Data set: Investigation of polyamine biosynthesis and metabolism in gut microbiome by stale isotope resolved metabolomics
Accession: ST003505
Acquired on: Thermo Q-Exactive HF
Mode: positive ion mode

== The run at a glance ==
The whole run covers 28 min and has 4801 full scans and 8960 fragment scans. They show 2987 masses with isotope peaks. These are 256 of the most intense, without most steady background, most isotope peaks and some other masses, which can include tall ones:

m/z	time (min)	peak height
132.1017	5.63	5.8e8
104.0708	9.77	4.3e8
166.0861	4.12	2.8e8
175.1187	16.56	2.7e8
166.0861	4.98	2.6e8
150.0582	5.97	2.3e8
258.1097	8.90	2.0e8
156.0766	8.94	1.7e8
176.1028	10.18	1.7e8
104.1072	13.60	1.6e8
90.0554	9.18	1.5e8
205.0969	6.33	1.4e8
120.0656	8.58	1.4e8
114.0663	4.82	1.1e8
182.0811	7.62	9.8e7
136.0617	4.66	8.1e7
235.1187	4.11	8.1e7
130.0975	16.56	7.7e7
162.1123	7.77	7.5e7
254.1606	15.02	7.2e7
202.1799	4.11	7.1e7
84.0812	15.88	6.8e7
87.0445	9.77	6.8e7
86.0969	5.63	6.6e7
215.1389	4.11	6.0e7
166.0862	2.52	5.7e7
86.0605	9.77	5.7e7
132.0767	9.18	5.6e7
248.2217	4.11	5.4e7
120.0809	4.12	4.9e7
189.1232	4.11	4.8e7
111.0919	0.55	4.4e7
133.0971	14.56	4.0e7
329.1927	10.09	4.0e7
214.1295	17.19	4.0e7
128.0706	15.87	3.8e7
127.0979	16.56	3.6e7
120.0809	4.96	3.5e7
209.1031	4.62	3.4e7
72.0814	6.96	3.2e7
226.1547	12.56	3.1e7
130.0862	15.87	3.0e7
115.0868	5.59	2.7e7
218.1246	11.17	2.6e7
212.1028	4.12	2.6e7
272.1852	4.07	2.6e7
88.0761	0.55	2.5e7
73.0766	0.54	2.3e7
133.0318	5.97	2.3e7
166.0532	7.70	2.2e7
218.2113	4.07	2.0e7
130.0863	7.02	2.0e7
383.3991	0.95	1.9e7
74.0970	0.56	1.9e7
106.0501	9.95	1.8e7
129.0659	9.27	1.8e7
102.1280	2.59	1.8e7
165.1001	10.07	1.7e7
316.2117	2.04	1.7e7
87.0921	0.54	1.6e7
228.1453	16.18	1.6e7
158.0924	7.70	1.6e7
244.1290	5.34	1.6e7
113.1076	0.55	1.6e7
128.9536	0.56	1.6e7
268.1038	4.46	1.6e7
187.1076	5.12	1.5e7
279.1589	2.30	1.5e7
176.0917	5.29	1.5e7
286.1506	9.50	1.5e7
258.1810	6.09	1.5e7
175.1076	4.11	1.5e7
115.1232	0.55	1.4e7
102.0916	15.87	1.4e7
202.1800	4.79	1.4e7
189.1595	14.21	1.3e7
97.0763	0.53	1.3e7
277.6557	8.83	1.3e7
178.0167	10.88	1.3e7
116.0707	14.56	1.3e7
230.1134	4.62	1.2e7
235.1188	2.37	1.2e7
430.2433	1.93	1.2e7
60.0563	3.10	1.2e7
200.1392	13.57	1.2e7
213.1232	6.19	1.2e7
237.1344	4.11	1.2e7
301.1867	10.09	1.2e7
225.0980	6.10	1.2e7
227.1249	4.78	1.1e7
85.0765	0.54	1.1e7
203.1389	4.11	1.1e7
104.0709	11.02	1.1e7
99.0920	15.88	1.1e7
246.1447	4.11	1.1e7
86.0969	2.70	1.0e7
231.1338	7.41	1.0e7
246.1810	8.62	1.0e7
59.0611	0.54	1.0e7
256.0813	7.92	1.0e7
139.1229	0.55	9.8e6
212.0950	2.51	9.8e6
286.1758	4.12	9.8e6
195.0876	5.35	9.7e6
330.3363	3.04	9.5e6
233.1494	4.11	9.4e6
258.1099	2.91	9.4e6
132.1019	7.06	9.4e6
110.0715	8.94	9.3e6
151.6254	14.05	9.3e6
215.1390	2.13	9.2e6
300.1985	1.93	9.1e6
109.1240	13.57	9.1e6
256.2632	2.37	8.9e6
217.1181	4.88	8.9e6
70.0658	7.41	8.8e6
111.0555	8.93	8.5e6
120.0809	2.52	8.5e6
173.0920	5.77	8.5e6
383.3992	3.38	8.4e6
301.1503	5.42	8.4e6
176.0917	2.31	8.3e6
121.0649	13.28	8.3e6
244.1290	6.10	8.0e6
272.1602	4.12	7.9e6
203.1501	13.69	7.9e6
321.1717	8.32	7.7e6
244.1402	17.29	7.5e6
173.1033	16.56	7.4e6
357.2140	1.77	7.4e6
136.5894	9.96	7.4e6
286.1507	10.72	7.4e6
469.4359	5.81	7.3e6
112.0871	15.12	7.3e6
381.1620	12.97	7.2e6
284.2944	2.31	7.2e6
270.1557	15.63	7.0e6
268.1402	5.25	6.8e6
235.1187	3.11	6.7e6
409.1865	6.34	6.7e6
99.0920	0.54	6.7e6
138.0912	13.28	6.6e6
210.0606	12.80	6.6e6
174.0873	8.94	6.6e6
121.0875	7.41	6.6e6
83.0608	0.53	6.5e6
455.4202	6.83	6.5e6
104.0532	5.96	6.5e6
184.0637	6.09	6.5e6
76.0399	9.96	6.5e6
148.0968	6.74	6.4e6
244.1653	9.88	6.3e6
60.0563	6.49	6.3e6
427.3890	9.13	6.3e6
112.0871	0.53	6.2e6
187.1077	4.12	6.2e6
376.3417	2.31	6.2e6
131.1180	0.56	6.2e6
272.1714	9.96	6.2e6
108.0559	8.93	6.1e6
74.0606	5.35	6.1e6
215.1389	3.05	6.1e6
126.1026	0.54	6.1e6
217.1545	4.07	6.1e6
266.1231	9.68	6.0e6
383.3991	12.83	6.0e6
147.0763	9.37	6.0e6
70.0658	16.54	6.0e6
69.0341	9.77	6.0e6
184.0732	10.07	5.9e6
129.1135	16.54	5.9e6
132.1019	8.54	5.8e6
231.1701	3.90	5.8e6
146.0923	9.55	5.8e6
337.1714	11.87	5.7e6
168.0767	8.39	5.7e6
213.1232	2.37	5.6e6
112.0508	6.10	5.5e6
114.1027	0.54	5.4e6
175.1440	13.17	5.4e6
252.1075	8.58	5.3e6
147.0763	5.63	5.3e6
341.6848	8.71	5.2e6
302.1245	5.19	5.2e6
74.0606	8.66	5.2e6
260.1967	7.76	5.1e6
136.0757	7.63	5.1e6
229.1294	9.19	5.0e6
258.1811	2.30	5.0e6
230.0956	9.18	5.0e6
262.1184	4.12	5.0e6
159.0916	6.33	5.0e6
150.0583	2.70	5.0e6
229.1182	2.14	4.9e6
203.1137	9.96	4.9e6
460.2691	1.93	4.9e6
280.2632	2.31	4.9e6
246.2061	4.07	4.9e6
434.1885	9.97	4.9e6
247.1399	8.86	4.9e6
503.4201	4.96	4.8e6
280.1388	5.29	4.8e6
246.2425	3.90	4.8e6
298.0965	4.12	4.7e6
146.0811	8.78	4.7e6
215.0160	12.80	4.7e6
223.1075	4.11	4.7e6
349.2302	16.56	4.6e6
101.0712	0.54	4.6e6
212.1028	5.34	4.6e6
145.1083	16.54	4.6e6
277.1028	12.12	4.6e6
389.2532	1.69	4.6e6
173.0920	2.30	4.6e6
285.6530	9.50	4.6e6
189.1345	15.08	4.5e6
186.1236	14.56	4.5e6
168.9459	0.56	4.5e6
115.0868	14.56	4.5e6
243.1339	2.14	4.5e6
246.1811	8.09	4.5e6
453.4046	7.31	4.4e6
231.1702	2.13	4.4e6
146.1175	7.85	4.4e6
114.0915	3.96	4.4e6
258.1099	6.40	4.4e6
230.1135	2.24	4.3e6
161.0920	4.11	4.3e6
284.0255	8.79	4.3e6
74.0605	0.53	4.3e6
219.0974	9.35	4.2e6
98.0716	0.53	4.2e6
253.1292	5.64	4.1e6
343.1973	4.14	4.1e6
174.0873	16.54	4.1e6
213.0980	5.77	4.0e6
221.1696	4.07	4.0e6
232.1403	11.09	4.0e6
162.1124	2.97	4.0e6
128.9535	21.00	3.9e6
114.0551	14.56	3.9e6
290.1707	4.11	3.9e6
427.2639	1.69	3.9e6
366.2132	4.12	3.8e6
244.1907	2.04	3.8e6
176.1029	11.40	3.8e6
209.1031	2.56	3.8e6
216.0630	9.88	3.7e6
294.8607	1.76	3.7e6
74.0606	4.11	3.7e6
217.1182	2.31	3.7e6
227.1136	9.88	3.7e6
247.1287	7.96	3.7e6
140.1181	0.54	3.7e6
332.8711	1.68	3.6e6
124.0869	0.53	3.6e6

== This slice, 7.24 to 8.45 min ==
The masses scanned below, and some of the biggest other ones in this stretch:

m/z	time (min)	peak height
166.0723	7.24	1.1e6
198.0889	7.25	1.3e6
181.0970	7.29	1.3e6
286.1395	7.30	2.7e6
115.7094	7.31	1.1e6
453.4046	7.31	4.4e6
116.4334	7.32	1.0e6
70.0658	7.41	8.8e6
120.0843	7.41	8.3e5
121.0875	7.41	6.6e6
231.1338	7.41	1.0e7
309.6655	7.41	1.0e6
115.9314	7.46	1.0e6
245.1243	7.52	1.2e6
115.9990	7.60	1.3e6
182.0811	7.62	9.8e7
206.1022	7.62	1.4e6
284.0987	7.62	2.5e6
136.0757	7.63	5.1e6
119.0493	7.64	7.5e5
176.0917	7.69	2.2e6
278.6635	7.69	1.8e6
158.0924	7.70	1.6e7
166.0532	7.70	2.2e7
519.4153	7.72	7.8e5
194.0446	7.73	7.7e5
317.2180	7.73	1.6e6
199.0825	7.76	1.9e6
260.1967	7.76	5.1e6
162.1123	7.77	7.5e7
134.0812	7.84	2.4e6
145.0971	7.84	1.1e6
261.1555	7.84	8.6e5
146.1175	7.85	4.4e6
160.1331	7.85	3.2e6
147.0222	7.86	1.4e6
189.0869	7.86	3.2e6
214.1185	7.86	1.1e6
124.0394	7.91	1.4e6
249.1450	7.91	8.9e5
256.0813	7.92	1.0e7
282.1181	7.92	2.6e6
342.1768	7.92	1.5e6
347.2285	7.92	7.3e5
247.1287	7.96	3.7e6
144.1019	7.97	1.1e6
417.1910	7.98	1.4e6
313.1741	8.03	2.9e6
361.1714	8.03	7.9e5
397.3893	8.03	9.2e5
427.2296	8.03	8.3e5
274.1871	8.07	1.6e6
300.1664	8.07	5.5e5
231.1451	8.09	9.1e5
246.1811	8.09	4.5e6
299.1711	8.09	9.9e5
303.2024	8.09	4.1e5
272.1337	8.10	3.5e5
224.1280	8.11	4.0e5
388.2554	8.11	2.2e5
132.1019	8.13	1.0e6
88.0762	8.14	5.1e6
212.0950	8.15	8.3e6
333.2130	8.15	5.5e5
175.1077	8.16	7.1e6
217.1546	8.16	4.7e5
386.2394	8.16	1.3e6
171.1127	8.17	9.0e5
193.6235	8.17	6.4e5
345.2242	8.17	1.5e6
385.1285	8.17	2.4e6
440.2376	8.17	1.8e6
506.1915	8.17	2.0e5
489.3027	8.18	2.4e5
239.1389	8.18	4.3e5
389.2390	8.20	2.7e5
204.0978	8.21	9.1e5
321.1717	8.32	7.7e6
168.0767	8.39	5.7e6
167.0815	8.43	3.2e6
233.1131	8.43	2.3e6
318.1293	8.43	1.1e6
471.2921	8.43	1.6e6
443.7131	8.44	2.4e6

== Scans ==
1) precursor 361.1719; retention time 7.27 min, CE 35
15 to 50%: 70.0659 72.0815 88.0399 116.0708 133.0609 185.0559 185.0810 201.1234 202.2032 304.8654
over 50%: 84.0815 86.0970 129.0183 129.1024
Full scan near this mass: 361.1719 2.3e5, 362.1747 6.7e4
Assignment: Ion C14H25N4O7+, likely [M+H]+ of C14H24N4O7; structure open. (p = 0.94).
Peaks: 201.1234: C9H17N2O3+; 185.0810: C9H13O4+; 185.0559: C7H9N2O4+; 133.0609: C4H9N2O3+; 129.1024: C6H13N2O+; 129.0183: C5H5O4+; 116.0708: C5H10NO2+; 88.0399: C3H6NO2+; 86.0970: C5H12N+; 84.0815: C5H10N+; 72.0815: C4H10N+; 70.0659: C4H8N+

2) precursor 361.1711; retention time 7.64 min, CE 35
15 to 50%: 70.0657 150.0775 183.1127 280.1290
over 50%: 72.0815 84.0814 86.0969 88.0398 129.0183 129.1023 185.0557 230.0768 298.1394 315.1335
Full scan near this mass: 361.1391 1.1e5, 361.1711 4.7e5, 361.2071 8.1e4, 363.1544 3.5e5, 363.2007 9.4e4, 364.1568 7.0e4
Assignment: Ion C14H25N4O7+, likely [M+H]+ of C14H24N4O7; structure open. (p = 0.98).
Peaks: 298.1394: C13H20N3O5+; 280.1290: C13H18N3O4+; 230.0768: C8H12N3O5+; 185.0557: C7H9N2O4+; 183.1127: C9H15N2O2+; 129.1023: C6H13N2O+; 129.0183: C5H5O4+; 88.0398: C3H6NO2+; 86.0969: C5H12N+; 84.0814: C5H10N+; 72.0815: C4H10N+; 70.0657: C4H8N+

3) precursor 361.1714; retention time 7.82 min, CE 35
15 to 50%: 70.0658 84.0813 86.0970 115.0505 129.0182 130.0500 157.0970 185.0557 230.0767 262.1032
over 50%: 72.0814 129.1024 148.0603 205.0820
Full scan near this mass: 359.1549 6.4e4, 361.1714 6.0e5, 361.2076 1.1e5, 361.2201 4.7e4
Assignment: Ion C14H25N4O7+, likely [M+H]+ of C14H24N4O7; structure open. (p = 0.99). Likely class: Polypeptides.
Peaks: 262.1032: C9H16N3O6+; 230.0767: C8H12N3O5+; 205.0820: C7H13N2O5+; 185.0557: C7H9N2O4+; 157.0970: C7H13N2O2+; 148.0603: C5H10NO4+; 130.0500: C5H8NO3+; 129.1024: C6H13N2O+; 129.0182: C5H5O4+; 115.0505: C4H7N2O2+; 86.0970: C5H12N+; 84.0813: C5H10N+; 72.0814: C4H10N+; 70.0658: C4H8N+
Candidates for C14H24N4O7 [M+H]+, with the chance of each: CC(C)C(N)C(=O)NCC(=O)NCC(=O)NC(CCC(=O)O)C(=O)O (in silico) (0.15); something else (0.85)

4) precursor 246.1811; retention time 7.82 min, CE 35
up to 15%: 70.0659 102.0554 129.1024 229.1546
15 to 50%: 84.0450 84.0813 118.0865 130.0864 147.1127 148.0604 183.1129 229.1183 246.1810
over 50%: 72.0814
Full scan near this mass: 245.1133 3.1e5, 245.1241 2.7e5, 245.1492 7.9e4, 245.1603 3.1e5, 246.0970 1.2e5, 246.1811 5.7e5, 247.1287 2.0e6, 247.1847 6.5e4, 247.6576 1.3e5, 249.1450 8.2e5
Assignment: Ion C11H24N3O3+, likely [M+H]+ of C11H23N3O3; structure open. (p = 0.93).
Peaks: 246.1810: precursor; 229.1546: C11H21N2O3+; 183.1129: C9H15N2O2+; 147.1127: C6H15N2O2+; 130.0864: C6H12NO2+; 129.1024: C6H13N2O+; 118.0865: C5H12NO2+; 102.0554: C4H8NO2+; 84.0813: C5H10N+; 84.0450: C4H6NO+; 72.0814: C4H10N+; 70.0659: C4H8N+
Candidates for C11H23N3O3 [M+H]+, with the chance of each: N8-succinylspermidine, NCCCNCCCCNC(=O)CCC(=O)O (0.45); something else (0.55)

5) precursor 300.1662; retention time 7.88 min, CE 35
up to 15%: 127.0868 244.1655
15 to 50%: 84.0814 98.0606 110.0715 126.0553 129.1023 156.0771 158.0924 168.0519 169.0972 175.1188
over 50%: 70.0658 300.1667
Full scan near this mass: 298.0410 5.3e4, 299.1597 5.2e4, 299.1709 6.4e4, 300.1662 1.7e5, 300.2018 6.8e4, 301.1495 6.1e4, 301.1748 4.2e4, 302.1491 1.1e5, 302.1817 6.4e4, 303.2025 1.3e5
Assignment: Ion C12H22N5O4+, likely [M+H]+ of C12H21N5O4; structure open. (p = 0.94).
Peaks: 300.1667: precursor; 244.1655: C11H22N3O3+; 175.1188: C6H15N4O2+; 169.0972: C8H13N2O2+; 168.0519: C5H6N5O2+; 158.0924: C6H12N3O2+; 156.0771: C6H10N3O2+; 129.1023: C6H13N2O+; 127.0868: C6H11N2O+; 126.0553: C6H8NO2+; 110.0715: C5H8N3+; 98.0606: C5H8NO+; 84.0814: C5H10N+; 70.0658: C4H8N+
Candidates for C12H21N5O4 [M+H]+, with the chance of each: N=C(N)NCCCC(NC(=O)C1CCCN1C=O)C(=O)O (in silico) (0.13); something else (0.87)

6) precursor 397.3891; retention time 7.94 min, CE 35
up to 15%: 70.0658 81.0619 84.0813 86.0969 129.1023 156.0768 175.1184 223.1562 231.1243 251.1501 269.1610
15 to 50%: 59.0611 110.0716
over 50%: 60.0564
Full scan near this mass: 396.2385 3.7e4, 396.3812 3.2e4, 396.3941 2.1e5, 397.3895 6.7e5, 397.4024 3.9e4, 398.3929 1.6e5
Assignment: By mass alone: 156.0768 C6H10N3O2+, 129.1023 C6H13N2O+, 110.0716 C5H8N3+, 84.0813 C5H10N+, 70.0658 C4H8N+. Possible markers: 110.0716 (histidine immonium).

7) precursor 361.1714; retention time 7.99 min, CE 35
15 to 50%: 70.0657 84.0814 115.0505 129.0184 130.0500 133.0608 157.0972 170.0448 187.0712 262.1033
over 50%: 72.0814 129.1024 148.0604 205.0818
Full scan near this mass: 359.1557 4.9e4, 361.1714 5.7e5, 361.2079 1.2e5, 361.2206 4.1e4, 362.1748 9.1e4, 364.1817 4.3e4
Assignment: Ion C14H25N4O7+, likely [M+H]+ of C14H24N4O7; structure open. (p = 0.99).
Peaks: 262.1033: C9H16N3O6+; 205.0818: C7H13N2O5+; 187.0712: C7H11N2O4+; 170.0448: C7H8NO4+; 157.0972: C7H13N2O2+; 148.0604: C5H10NO4+; 133.0608: C4H9N2O3+; 130.0500: C5H8NO3+; 129.1024: C6H13N2O+; 129.0184: C5H5O4+; 115.0505: C4H7N2O2+; 84.0814: C5H10N+; 72.0814: C4H10N+; 70.0657: C4H8N+
Candidates for C14H24N4O7 [M+H]+, with the chance of each: CC(C)C(N)C(=O)NCC(=O)NCC(=O)NC(CCC(=O)O)C(=O)O (in silico) (0.15); something else (0.85)

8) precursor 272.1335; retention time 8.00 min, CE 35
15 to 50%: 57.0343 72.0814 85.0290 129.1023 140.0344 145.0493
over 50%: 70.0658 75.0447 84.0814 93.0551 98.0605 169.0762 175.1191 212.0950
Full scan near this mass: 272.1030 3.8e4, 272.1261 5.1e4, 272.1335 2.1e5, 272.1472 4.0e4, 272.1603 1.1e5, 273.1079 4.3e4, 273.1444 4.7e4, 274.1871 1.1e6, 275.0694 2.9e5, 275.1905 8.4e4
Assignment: Ion formula probably C9H22NO8+. (p = 0.86) The spectrum may be mixed.
Peaks: 145.0493: C6H9O4+; 93.0551: C3H9O3+; 85.0290: C4H5O2+; 75.0447: C3H7O2+; 57.0343: C3H5O+

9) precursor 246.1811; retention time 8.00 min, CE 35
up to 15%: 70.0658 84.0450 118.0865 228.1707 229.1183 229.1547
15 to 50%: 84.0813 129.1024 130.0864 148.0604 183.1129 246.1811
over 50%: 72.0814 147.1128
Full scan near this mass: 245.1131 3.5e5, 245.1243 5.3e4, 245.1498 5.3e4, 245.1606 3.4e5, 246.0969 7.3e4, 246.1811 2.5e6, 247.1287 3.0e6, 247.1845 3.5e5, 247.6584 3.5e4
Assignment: The ion is C11H24N3O3+. (p = 1.00).
Peaks: 246.1811: precursor; 229.1547: C11H21N2O3+; 228.1707: C11H22N3O2+; 183.1129: C9H15N2O2+; 147.1128: C6H15N2O2+; 130.0864: C6H12NO2+; 129.1024: C6H13N2O+; 118.0865: C5H12NO2+; 84.0813: C5H10N+; 84.0450: C4H6NO+; 72.0814: C4H10N+; 70.0658: C4H8N+

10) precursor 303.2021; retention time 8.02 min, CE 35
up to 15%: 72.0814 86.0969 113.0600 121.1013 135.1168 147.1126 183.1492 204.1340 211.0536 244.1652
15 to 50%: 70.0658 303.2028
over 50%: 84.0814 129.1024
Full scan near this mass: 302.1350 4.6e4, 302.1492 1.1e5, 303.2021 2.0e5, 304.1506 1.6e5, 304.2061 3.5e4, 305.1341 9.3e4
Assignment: Ion C13H27N4O4+, likely [M+H]+ of C13H26N4O4; structure open. (p = 0.97).
Peaks: 303.2028: precursor; 244.1652: C11H22N3O3+; 204.1340: C8H18N3O3+; 183.1492: C10H19N2O+; 147.1126: C6H15N2O2+; 135.1168: C10H15+; 129.1024: C6H13N2O+; 121.1013: C9H13+; 113.0600: C6H9O2+; 86.0969: C5H12N+; 84.0814: C5H10N+; 72.0814: C4H10N+; 70.0658: C4H8N+

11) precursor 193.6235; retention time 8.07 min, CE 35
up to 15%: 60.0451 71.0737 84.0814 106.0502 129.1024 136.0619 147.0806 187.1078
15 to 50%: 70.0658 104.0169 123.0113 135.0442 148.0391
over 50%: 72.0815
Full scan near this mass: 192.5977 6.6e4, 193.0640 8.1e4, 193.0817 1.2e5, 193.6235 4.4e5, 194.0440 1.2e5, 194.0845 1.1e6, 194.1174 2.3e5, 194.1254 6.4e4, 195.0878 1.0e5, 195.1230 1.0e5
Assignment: No confident match or formula. The spectrum may be mixed.

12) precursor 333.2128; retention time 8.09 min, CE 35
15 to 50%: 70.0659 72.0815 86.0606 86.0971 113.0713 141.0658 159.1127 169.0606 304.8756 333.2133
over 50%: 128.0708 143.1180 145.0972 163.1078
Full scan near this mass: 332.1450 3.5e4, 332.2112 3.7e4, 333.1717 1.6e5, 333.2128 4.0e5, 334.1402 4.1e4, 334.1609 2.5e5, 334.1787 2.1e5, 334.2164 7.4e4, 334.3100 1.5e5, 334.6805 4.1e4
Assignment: Ion C14H29N4O5+, likely [M+H]+ of C14H28N4O5; structure open. (p = 0.92).
Peaks: 333.2133: precursor; 169.0606: C7H9N2O3+; 163.1078: C6H15N2O3+; 159.1127: C7H15N2O2+; 145.0972: C6H13N2O2+; 143.1180: C7H15N2O+; 141.0658: C6H9N2O2+; 128.0708: C6H10NO2+; 113.0713: C5H9N2O+; 86.0971: C5H12N+; 86.0606: C4H8NO+; 72.0815: C4H10N+; 70.0659: C4H8N+

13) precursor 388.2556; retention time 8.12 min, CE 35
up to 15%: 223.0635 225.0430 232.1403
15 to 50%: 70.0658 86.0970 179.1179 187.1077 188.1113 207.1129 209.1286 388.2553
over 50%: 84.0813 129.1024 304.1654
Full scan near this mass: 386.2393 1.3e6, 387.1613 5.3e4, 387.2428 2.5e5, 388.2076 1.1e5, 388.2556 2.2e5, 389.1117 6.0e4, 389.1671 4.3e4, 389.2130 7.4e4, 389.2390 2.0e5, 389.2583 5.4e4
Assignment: Ion C17H34N5O5+, likely [M+H]+ of C17H33N5O5; structure open. (p = 0.94).
Peaks: 388.2553: precursor; 232.1403: C8H18N5O3+; 209.1286: C11H17N2O2+; 207.1129: C11H15N2O2+; 187.1077: C8H15N2O3+; 179.1179: C10H15N2O+; 129.1024: C6H13N2O+; 86.0970: C5H12N+; 84.0813: C5H10N+; 70.0658: C4H8N+

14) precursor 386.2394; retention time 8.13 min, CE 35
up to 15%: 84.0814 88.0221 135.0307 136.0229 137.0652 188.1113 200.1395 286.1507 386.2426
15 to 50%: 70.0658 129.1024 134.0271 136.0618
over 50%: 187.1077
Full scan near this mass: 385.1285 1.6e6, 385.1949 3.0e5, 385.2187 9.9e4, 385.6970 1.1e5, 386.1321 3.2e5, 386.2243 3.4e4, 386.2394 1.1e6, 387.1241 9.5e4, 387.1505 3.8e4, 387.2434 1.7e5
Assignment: Ion C17H32N5O5+, likely [M+H]+ of C17H31N5O5; structure open. (p = 0.95). Likely class: Polypeptides.
Peaks: 386.2426: precursor; 200.1395: C9H18N3O2+; 187.1077: C8H15N2O3+; 136.0618: C5H6N5+; 129.1024: C6H13N2O+; 84.0814: C5H10N+; 70.0658: C4H8N+
Candidates for C17H31N5O5 [M+H]+, with the chance of each: CC(NC(=O)C1CCCN1C(=O)C(C)NC(=O)C(N)CCCCN)C(=O)O (in silico) (0.14); CC(N)C(=O)NC(CCCCN)C(=O)N1CCCC1C(=O)NC(C)C(=O)O (in silico) (0.03); something else (0.83)

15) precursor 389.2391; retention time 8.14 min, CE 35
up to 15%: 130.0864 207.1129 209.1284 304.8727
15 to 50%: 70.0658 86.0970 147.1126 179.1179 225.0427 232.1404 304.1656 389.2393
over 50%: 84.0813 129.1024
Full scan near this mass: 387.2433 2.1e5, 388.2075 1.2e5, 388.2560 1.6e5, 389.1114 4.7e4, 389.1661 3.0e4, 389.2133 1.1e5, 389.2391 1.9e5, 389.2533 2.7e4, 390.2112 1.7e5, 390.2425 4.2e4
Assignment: Ion C17H33N4O6+, likely [M+H]+ of C17H32N4O6; structure open. This scan alone may not settle the call. (p = 0.92) The spectrum may be mixed.
Peaks: 389.2393: precursor; 304.1656: C16H22N3O3+; 209.1284: C11H17N2O2+; 207.1129: C11H15N2O2+; 179.1179: C10H15N2O+; 147.1126: C6H15N2O2+; 130.0864: C6H12NO2+; 129.1024: C6H13N2O+; 86.0970: C5H12N+; 84.0813: C5H10N+; 70.0658: C4H8N+

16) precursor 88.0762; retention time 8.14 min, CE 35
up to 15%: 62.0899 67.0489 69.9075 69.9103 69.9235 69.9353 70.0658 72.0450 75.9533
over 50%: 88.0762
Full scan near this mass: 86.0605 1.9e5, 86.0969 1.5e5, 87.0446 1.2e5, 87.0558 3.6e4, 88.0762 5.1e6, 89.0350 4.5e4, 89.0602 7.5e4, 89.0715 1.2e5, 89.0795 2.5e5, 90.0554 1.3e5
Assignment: Mass differences fit H2O to 70.0658. By mass alone: 72.0450 C3H6NO+, 70.0658 C4H8N+. Possible markers: 70.0658 (proline immonium).

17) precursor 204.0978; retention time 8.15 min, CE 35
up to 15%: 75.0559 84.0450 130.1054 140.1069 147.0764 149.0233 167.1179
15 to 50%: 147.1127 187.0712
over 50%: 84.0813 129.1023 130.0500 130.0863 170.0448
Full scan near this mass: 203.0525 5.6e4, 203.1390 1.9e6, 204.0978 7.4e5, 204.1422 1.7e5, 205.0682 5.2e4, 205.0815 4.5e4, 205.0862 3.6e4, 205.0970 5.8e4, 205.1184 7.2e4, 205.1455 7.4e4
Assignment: Likely Glycyl-L-glutamine, NCC(=O)NC(CCC(N)=O)C(=O)O or a close isomer (C7H13N3O4, [M+H]+). (p = 0.77).
Peaks: 187.0712: C7H11N2O4+; 147.0764: C5H11N2O3+; 130.0863: C6H12NO2+; 130.0500: C5H8NO3+; 129.1023: C6H13N2O+; 84.0813: C5H10N+; 84.0450: C4H6NO+; 75.0559: C2H7N2O+
Candidates for C7H13N3O4 [M+H]+, with the chance of each: Glycyl-L-glutamine, NCC(=O)NC(CCC(N)=O)C(=O)O (0.37); something else (0.63)

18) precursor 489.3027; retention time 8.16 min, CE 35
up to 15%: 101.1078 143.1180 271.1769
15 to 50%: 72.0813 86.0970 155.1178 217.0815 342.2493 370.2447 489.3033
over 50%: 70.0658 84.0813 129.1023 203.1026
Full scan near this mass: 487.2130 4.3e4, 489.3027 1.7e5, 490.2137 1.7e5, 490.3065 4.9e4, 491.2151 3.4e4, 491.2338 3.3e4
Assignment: Ion formula probably C21H41N6O7+. Another ion of the same compound would help confirm this. (p = 0.63).
Peaks: 489.3033: precursor; 370.2447: C17H32N5O4+; 271.1769: C12H23N4O3+; 203.1026: C8H15N2O4+; 155.1178: C8H15N2O+; 143.1180: C7H15N2O+; 129.1023: C6H13N2O+; 101.1078: C5H13N2+; 86.0970: C5H12N+; 84.0813: C5H10N+; 72.0813: C4H10N+; 70.0658: C4H8N+

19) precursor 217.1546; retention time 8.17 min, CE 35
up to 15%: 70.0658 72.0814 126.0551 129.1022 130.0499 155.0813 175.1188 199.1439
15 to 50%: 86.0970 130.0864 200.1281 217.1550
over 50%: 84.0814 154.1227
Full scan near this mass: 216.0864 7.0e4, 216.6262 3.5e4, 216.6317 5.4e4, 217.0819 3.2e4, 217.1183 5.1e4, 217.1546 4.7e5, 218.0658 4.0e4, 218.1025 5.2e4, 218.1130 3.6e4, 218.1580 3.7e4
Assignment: Ion C10H21N2O3+, likely [M+H]+ of C10H20N2O3; structure open. (p = 0.95). Likely class: Carboxylic acids and derivatives.
Peaks: 217.1550: precursor; 200.1281: C10H18NO3+; 199.1439: C10H19N2O2+; 155.0813: C7H11N2O2+; 154.1227: C9H16NO+; 130.0864: C6H12NO2+; 130.0499: C5H8NO3+; 129.1022: C6H13N2O+; 86.0970: C5H12N+; 84.0814: C5H10N+; 72.0814: C4H10N+; 70.0658: C4H8N+

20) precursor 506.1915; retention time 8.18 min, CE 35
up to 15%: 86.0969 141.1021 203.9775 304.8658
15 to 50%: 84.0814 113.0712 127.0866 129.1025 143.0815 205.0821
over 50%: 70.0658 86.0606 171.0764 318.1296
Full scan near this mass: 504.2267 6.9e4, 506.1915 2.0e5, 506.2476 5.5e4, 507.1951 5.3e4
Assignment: Ion formula probably C27H28N3O7+. The call may need more than this one scan. (p = 0.74).
Peaks: 318.1296: C12H20N3O7+; 205.0821: C7H13N2O5+; 171.0764: C7H11N2O3+; 143.0815: C6H11N2O2+; 141.1021: C7H13N2O+; 129.1025: C6H13N2O+; 127.0866: C6H11N2O+; 113.0712: C5H9N2O+; 86.0969: C5H12N+; 86.0606: C4H8NO+; 84.0814: C5H10N+; 70.0658: C4H8N+

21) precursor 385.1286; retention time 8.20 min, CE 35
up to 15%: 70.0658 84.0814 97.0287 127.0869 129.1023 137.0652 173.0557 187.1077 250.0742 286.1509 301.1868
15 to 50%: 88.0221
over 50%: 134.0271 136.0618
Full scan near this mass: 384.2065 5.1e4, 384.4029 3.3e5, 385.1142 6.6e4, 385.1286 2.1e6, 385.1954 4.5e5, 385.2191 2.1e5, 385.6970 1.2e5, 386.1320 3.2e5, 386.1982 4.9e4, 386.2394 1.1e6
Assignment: C14H20N6O5S, seen as [M+H]+. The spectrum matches S-adenosylhomocysteine, Nc1ncnc2c1ncn2C1OC(CSCCC(N)C(=O)O)C(O)C1O (MSI level 2).
Peaks: 250.0742: C9H16NO5S+; 136.0618: C5H6N5+ protonated adenine; 134.0271: C4H8NO2S+; 97.0287: C5H5O2+; 88.0221: C3H6NS+

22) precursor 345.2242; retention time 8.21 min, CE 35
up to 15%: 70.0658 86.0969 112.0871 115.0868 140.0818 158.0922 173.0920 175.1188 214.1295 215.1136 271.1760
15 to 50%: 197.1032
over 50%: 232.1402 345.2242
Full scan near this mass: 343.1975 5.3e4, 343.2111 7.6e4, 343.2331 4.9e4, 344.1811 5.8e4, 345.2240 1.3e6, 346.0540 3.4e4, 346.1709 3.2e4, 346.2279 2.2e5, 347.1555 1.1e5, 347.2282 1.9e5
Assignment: [M+H]+ of C14H28N6O4; a weak lead is Gly-Arg-Ile, CCC(C)C(NC(=O)C(CCCN=C(N)N)NC(=O)CN)C(=O)O or something close to it. (p = 0.51).
Peaks: 345.2242: precursor; 232.1402: C8H18N5O3+; 215.1136: C8H15N4O3+; 214.1295: C8H16N5O2+; 197.1032: C8H13N4O2+; 175.1188: C6H15N4O2+; 173.0920: C7H13N2O3+; 158.0922: C6H12N3O2+; 140.0818: C6H10N3O+; 115.0868: C5H11N2O+; 112.0871: C5H10N3+; 86.0969: C5H12N+; 70.0658: C4H8N+

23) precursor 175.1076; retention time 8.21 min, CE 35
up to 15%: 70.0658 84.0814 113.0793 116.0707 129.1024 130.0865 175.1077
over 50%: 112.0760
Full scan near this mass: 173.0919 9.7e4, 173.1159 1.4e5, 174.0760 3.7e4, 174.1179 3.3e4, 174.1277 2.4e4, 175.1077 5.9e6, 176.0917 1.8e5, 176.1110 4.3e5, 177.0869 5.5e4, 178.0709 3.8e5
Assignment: Ion C7H15N2O3+, likely [M+H]+ of C7H14N2O3; structure open. (p = 0.98).
Peaks: 175.1077: precursor; 112.0760: C6H10NO+; 84.0814: C5H10N+; 70.0658: C4H8N+
Candidates for C7H14N2O3 [M+H]+, with the chance of each: N-epsilon-Formyl-L-lysine, NC(CCCCNC=O)C(=O)O (0.12); something else (0.88)

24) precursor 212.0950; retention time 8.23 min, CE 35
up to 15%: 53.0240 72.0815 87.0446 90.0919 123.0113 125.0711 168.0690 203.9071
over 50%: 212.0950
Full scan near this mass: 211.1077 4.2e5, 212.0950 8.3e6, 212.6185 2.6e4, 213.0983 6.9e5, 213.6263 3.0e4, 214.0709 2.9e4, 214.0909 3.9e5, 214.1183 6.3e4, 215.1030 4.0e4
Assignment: The ion is C7H18NO4S+. (p = 1.00).
Peaks: 212.0950: precursor; 168.0690: C5H14NO3S+; 123.0113: C3H7O3S+; 90.0919: C4H12NO+; 87.0446: C4H7O2+; 72.0815: C4H10N+

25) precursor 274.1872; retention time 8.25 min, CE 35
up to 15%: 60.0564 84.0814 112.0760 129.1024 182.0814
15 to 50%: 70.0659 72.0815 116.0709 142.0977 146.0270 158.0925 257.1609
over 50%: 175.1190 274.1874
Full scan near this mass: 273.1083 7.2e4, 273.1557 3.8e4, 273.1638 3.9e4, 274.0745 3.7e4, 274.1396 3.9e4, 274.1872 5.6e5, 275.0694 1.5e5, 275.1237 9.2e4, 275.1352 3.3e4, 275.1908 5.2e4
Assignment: Ion C11H24N5O3+, likely [M+H]+ of C11H23N5O3; structure open. (p = 0.93). Likely class: Carboxylic acids and derivatives.
Peaks: 274.1874: precursor; 257.1609: C11H21N4O3+; 175.1190: C6H15N4O2+; 158.0925: C6H12N3O2+; 142.0977: C6H12N3O+; 129.1024: C6H13N2O+; 116.0709: C5H10NO2+; 112.0760: C6H10NO+; 84.0814: C5H10N+; 72.0815: C4H10N+; 70.0659: C4H8N+
Candidates for C11H23N5O3 [M+H]+, with the chance of each: Arg-Val, CC(C)C(NC(=O)C(N)CCCNC(=N)N)C(=O)O (0.06); Valylarginine, CC(C)C(N)C(=O)NC(CCCNC(=N)N)C(=O)O (0.04); something else (0.90)

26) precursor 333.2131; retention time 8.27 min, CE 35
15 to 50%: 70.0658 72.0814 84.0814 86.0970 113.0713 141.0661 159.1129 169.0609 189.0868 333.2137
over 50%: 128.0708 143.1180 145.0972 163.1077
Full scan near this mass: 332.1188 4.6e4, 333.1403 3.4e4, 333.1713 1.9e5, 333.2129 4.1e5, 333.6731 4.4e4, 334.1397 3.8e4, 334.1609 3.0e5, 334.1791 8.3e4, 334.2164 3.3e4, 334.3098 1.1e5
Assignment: Ion C14H29N4O5+, likely [M+H]+ of C14H28N4O5; structure open. (p = 0.93).
Peaks: 333.2137: precursor; 189.0868: C7H13N2O4+; 169.0609: C7H9N2O3+; 163.1077: C6H15N2O3+; 159.1129: C7H15N2O2+; 145.0972: C6H13N2O2+; 143.1180: C7H15N2O+; 141.0661: C6H9N2O2+; 128.0708: C6H10NO2+; 113.0713: C5H9N2O+; 86.0970: C5H12N+; 84.0814: C5H10N+; 72.0814: C4H10N+; 70.0658: C4H8N+

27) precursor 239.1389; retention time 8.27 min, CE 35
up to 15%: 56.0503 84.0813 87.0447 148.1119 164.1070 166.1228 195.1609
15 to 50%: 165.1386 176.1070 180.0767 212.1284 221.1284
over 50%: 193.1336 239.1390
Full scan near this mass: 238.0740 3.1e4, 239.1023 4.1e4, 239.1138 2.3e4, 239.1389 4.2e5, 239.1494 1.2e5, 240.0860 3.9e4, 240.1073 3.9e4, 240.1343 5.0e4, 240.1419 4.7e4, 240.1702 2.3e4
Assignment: The ion is C12H19N2O3+. (p = 0.98).
Peaks: 239.1390: precursor; 221.1284: C12H17N2O2+; 212.1284: C11H18NO3+; 193.1336: C11H17N2O+; 176.1070: C11H14NO+; 166.1228: C10H16NO+; 165.1386: C10H17N2+; 164.1070: C10H14NO+; 148.1119: C10H14N+; 87.0447: C4H7O2+; 84.0813: C5H10N+; 56.0503: C3H6N+

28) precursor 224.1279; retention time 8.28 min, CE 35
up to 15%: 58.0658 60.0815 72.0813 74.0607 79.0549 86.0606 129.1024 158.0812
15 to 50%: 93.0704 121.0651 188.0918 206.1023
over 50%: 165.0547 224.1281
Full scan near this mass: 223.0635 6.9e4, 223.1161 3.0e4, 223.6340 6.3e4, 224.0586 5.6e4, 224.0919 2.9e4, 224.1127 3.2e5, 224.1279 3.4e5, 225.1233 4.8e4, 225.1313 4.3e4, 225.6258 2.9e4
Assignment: The ion is C12H18NO3+. (p = 0.99).
Peaks: 224.1281: precursor; 165.0547: C9H9O3+; 158.0812: C7H12NO3+; 121.0651: C8H9O+; 93.0704: C7H9+; 86.0606: C4H8NO+; 79.0549: C6H7+; 74.0607: C3H8NO+; 72.0813: C4H10N+; 60.0815: C3H10N+; 58.0658: C3H8N+

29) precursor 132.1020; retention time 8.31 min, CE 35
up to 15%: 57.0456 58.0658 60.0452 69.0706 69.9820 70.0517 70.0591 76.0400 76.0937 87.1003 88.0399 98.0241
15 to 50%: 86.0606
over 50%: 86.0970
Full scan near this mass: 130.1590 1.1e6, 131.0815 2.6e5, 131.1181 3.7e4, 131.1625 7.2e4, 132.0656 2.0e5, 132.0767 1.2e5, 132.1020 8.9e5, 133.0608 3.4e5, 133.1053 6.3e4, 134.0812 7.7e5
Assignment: The ion is C6H14NO2+. This scan alone may not settle the call. (p = 0.95).
Peaks: 88.0399: C3H6NO2+; 86.0970: C5H12N+; 86.0606: C4H8NO+; 76.0400: C2H6NO2+; 60.0452: C2H6NO+; 58.0658: C3H8N+

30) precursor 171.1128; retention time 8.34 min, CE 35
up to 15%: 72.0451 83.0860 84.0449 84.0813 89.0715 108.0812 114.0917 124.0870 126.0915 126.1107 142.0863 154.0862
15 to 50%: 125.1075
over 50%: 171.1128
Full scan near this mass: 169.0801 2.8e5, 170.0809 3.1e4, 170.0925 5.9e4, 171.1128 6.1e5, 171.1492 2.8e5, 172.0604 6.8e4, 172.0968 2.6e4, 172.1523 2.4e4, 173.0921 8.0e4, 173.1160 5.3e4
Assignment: The ion is C8H15N2O2+. (p = 0.99).
Peaks: 171.1128: precursor; 154.0862: C8H12NO2+; 142.0863: C7H12NO2+; 126.0915: C7H12NO+; 125.1075: C7H13N2+; 114.0917: C6H12NO+; 89.0715: C3H9N2O+; 83.0860: C6H11+; 72.0451: C3H6NO+

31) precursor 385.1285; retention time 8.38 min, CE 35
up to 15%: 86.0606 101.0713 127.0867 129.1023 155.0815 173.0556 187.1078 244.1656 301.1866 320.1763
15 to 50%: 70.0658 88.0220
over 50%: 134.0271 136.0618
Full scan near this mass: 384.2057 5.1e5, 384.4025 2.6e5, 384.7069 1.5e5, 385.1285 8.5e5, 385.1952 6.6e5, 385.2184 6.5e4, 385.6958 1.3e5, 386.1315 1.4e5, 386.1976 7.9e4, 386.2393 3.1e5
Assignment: [M+H]+ of C14H20N6O5S: S-adenosylhomocysteine, Nc1ncnc2c1ncn2C1OC(CSCCC(N)C(=O)O)C(O)C1O, or an isomer much like it. (p = 0.91).
Peaks: 187.1078: C8H15N2O3+; 173.0556: C6H9N2O4+; 155.0815: C7H11N2O2+; 136.0618: C5H6N5+; 134.0271: C4H8NO2S+; 129.1023: C6H13N2O+; 127.0867: C6H11N2O+; 101.0713: C4H9N2O+; 88.0220: C3H6NS+; 86.0606: C4H8NO+; 70.0658: C4H8N+
Candidates for C14H20N6O5S [M+H]+, with the chance of each: S-adenosylhomocysteine, Nc1ncnc2c1ncn2C1OC(CSCCC(N)C(=O)O)C(O)C1O (0.28); something else (0.72)

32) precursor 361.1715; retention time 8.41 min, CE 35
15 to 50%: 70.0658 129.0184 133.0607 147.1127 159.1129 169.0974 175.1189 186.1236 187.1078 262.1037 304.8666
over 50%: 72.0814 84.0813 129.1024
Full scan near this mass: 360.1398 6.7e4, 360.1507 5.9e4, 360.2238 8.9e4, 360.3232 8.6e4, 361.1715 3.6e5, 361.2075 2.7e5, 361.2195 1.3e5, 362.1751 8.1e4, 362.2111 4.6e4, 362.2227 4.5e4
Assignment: [M+H]+ of C14H24N4O7; a weak lead is Val-Asn-Glu, CC(C)C(N)C(=O)NC(CC(N)=O)C(=O)NC(CCC(=O)O)C(=O)O or something close to it. (p = 0.52) The spectrum may be mixed.
Peaks: 262.1037: C9H16N3O6+; 187.1078: C8H15N2O3+; 186.1236: C8H16N3O2+; 175.1189: C6H15N4O2+; 169.0974: C8H13N2O2+; 159.1129: C7H15N2O2+; 147.1127: C6H15N2O2+; 133.0607: C4H9N2O3+; 129.1024: C6H13N2O+; 129.0184: C5H5O4+; 84.0813: C5H10N+; 72.0814: C4H10N+; 70.0658: C4H8N+
Candidates for C14H24N4O7 [M+H]+, with the chance of each: Val-Asn-Glu, CC(C)C(N)C(=O)NC(CC(N)=O)C(=O)NC(CCC(=O)O)C(=O)O (0.32); something else (0.68)

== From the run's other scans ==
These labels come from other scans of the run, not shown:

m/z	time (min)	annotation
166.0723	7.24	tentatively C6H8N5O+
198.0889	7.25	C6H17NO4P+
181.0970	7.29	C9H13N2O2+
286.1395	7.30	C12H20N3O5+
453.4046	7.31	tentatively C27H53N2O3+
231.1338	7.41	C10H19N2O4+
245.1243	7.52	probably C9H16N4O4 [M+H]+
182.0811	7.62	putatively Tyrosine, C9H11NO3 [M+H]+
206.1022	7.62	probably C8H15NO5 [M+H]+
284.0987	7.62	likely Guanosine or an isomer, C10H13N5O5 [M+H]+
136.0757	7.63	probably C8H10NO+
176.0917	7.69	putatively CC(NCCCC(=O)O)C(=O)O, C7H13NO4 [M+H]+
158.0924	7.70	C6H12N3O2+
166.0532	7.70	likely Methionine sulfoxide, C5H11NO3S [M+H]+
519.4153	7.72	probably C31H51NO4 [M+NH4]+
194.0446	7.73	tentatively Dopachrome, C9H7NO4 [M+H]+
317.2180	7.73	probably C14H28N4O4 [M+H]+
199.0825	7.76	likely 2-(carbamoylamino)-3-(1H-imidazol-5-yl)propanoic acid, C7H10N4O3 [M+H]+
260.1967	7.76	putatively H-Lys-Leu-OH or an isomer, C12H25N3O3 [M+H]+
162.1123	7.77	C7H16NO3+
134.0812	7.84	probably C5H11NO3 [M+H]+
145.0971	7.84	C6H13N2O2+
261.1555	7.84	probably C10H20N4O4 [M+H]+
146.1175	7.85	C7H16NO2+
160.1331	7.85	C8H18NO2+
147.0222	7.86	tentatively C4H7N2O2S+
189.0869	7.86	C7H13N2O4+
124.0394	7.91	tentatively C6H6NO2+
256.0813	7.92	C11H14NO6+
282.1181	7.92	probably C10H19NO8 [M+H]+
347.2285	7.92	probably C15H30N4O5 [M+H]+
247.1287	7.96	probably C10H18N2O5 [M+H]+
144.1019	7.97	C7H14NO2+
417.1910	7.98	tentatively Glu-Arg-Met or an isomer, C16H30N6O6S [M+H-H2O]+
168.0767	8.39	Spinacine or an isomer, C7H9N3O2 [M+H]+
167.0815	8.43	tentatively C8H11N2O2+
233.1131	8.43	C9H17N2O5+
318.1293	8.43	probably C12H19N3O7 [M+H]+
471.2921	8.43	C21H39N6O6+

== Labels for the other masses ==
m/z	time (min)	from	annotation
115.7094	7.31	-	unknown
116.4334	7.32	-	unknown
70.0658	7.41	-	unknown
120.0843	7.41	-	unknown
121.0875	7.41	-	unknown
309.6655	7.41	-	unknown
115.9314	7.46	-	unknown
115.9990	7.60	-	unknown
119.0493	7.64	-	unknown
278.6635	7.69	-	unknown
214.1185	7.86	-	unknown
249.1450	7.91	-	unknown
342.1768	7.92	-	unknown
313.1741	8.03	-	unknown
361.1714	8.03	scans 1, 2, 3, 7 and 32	tentatively Val-Asn-Glu or an isomer, C14H24N4O7 [M+H]+ (the spectrum may be mixed)
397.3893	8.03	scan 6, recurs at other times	unknown (perhaps background, or a peak's tail)
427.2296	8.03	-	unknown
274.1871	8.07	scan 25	probably C11H23N5O3 [M+H]+
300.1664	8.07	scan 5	probably C12H21N5O4 [M+H]+
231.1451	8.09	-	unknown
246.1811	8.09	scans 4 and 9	probably C11H23N3O3 [M+H]+
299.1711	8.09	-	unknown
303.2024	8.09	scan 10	probably C13H26N4O4 [M+H]+
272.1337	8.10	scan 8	tentatively C9H22NO8+ (the spectrum may be mixed)
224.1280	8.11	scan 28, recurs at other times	C12H18NO3+ (perhaps background, or a peak's tail)
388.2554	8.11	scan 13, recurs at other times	probably C17H33N5O5 [M+H]+ (perhaps background, or a peak's tail)
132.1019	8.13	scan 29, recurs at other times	probably C6H14NO2+ (perhaps background, or a peak's tail)
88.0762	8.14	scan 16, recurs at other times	unknown (perhaps background, or a peak's tail)
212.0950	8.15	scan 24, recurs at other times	C7H18NO4S+ (perhaps background, or a peak's tail)
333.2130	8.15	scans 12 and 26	probably C14H28N4O5 [M+H]+
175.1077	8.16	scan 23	probably C7H14N2O3 [M+H]+
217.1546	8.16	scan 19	probably C10H20N2O3 [M+H]+
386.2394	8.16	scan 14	probably C17H31N5O5 [M+H]+
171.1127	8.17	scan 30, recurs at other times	C8H15N2O2+ (perhaps background, or a peak's tail)
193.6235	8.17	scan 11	unknown
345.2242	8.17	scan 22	tentatively Gly-Arg-Ile or an isomer, C14H28N6O4 [M+H]+
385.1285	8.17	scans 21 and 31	putatively S-adenosylhomocysteine, C14H20N6O5S [M+H]+
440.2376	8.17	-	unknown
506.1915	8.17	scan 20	tentatively C27H28N3O7+
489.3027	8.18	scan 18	tentatively C21H41N6O7+
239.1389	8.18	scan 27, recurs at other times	C12H19N2O3+ (perhaps background, or a peak's tail)
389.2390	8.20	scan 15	probably C17H32N4O6 [M+H]+ (the spectrum may be mixed)
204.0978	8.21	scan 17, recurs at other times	likely Glycyl-L-glutamine or an isomer, C7H13N3O4 [M+H]+ (perhaps background, or a peak's tail)
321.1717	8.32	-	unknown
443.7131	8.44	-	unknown